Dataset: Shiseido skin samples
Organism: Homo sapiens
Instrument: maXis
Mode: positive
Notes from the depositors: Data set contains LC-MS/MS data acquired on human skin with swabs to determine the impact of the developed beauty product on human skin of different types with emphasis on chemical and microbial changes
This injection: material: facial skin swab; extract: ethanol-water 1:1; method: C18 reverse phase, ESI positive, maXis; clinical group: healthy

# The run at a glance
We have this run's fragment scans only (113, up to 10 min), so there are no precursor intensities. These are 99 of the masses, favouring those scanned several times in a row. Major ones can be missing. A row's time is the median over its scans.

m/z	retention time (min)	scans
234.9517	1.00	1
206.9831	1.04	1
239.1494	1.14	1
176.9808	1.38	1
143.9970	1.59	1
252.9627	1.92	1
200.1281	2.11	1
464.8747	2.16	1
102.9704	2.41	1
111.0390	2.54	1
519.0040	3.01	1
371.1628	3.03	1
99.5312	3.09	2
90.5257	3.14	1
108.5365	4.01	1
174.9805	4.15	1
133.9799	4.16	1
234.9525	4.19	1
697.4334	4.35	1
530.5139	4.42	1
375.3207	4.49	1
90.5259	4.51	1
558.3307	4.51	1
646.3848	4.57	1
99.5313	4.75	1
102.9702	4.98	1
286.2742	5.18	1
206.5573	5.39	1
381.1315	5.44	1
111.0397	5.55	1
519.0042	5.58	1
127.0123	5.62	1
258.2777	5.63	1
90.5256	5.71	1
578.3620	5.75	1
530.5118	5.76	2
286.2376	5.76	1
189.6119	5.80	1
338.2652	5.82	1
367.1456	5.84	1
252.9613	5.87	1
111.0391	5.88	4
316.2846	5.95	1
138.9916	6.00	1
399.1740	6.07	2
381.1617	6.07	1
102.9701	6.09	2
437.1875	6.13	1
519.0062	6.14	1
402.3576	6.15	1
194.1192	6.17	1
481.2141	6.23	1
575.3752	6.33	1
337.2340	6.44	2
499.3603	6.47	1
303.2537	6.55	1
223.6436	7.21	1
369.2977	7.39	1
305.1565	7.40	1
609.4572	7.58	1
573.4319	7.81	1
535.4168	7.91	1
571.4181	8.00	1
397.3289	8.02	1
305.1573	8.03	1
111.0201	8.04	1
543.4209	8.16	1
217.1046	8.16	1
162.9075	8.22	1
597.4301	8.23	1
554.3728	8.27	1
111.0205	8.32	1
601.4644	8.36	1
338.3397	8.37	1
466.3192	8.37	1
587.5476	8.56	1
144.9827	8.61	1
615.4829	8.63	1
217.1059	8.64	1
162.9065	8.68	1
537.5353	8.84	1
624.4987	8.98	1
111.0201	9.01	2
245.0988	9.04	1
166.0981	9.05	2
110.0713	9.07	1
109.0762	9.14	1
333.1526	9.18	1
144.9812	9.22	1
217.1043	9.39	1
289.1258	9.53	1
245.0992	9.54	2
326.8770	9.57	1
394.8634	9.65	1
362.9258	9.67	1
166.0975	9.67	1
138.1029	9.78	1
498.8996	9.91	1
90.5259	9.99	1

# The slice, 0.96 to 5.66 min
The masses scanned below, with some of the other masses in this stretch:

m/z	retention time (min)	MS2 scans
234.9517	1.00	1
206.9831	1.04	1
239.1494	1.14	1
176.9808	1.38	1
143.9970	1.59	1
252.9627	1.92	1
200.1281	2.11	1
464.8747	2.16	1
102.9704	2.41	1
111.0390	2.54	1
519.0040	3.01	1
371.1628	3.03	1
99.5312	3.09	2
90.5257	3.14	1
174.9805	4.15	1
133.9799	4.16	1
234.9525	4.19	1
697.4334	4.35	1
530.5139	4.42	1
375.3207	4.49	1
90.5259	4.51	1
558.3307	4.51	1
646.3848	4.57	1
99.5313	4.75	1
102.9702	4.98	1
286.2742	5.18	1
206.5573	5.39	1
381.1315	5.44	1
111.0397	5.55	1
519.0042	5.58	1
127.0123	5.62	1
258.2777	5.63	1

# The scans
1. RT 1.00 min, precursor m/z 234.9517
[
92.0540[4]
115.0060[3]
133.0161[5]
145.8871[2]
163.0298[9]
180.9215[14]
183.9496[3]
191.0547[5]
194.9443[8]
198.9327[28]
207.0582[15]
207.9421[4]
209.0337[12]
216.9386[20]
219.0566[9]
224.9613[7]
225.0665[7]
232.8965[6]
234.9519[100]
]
Precursor loses HCN to 207.9421, 3 H2O to 180.9215. No confident formula. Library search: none.

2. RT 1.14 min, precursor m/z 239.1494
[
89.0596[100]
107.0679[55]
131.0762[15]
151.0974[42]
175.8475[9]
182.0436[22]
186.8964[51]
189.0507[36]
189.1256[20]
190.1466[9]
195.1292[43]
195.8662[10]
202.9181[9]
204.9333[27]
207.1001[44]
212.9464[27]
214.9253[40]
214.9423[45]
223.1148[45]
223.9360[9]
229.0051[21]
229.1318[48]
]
By mass alone: 89.0596 C4H9O2+. Commonly read as 89.0596 (polyethylene glycol unit), though other structures fit. No confident formula. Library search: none.

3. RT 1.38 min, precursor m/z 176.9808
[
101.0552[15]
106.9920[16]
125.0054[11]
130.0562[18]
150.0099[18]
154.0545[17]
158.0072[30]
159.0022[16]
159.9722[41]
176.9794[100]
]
Likely inorganic or metal-containing ion. A better scan would help confirm this. Confidence 0.75.

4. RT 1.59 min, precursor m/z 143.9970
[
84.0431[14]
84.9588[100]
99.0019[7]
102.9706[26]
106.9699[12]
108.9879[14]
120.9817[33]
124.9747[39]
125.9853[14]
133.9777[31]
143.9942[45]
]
Likely inorganic or metal-containing ion. Confidence 0.80.

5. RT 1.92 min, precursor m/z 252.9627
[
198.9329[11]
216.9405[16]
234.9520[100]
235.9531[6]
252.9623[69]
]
Likely inorganic or metal-containing ion. Confidence 0.80.

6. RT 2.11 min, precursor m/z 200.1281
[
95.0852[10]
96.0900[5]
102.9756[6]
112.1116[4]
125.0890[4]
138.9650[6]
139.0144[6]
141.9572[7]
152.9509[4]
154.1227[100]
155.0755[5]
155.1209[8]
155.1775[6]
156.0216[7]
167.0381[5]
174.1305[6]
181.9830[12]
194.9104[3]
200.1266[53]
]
Likely formula C10H17NO3 ([M+H]+, ion C10H18NO3+). Confidence 0.89. Class: Carboxylic acids and derivatives. A better scan would help confirm this.
Peaks:
  200.1266 = C10H18NO3+ precursor
  154.1227 = C9H16NO+ loss of CH2O2
  112.1116 = C7H14N+ loss of C3H4O3
  95.0852 = C7H11+

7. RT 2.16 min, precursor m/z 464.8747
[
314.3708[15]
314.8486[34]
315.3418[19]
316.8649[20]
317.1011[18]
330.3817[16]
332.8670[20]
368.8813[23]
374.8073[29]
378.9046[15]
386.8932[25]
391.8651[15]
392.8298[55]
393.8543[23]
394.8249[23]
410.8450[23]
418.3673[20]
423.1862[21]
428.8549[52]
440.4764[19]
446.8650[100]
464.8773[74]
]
Precursor loses H2O to 446.8650, 2 H2O to 428.8549, 3 H2O to 410.8450. No confident formula. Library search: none.

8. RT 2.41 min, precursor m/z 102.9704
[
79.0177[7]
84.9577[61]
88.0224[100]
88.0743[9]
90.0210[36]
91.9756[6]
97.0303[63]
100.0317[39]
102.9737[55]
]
Likely inorganic or metal-containing ion. A better scan would help confirm this. Confidence 0.69.

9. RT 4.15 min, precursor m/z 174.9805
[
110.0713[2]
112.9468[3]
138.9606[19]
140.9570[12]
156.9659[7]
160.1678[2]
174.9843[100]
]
Likely inorganic or metal-containing ion. A better scan would help confirm this. Confidence 0.61.

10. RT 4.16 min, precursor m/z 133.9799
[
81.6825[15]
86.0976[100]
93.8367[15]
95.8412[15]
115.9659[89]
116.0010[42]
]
Likely calcium adduct ion: CaC4H2N2O+. Confidence 0.65.

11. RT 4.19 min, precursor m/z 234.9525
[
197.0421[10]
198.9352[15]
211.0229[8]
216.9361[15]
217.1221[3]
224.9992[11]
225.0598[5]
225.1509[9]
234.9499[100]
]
Likely inorganic or metal-containing ion. A better scan would help confirm this. Confidence 0.78.

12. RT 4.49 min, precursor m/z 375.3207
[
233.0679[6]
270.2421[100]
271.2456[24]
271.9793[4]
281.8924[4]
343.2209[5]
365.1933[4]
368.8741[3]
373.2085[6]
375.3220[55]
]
Likely CCCCCCCCCCCC(=O)N(CCO)CCN(CCO)CCO or a close isomer (C20H42N2O4, [M+H]+). A better scan would help confirm this. Confidence 0.70.
Peaks:
  375.3220 = C20H43N2O4+ precursor
  270.2421 = C16H32NO2+

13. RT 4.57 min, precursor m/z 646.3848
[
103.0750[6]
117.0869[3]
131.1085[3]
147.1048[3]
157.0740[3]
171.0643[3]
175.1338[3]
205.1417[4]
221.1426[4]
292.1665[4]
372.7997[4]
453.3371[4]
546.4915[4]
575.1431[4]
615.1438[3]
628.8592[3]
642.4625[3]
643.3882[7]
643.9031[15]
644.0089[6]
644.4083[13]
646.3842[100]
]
By mass alone: 131.1085 C7H15O2+. No confident formula. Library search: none.

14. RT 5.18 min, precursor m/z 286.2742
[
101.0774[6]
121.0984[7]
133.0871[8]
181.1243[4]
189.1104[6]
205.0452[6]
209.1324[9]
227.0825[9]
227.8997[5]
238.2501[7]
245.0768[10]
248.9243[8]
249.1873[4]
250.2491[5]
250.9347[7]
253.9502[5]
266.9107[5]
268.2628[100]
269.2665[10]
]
Composition C17H36NO2+; not identified further. A better scan would help confirm this. Confidence 0.94.
Peaks:
  268.2628 = C17H34NO+ loss of H2O

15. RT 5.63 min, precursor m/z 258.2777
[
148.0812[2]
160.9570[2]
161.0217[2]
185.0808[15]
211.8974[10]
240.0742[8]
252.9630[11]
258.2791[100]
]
Best ion formula, uncertain: C16H36NO+. A better scan would help confirm this.

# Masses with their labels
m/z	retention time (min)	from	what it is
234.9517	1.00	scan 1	no label
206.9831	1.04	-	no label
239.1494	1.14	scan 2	no label
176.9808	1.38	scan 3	probably an inorganic or metal-containing ion
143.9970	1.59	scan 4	probably an inorganic or metal-containing ion
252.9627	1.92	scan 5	probably an inorganic or metal-containing ion
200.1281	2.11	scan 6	probably C10H17NO3 [M+H]+
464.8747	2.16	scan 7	no label
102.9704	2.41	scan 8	probably an inorganic or metal-containing ion
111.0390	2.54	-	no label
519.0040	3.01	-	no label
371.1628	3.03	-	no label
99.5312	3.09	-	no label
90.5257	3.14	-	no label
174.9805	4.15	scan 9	probably an inorganic or metal-containing ion
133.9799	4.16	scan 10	probably a calcium adduct ion
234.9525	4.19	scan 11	probably an inorganic or metal-containing ion
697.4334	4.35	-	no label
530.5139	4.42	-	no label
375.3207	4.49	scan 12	likely CCCCCCCCCCCC(=O)N(CCO)CCN(CCO)CCO or an isomer, C20H42N2O4 [M+H]+, usually a lab contaminant
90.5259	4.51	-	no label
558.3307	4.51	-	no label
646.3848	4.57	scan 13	no label
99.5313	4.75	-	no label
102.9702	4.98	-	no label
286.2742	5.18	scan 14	probably C17H36NO2+
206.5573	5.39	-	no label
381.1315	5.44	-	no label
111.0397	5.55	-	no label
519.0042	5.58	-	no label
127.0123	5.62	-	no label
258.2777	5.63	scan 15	tentatively C16H36NO+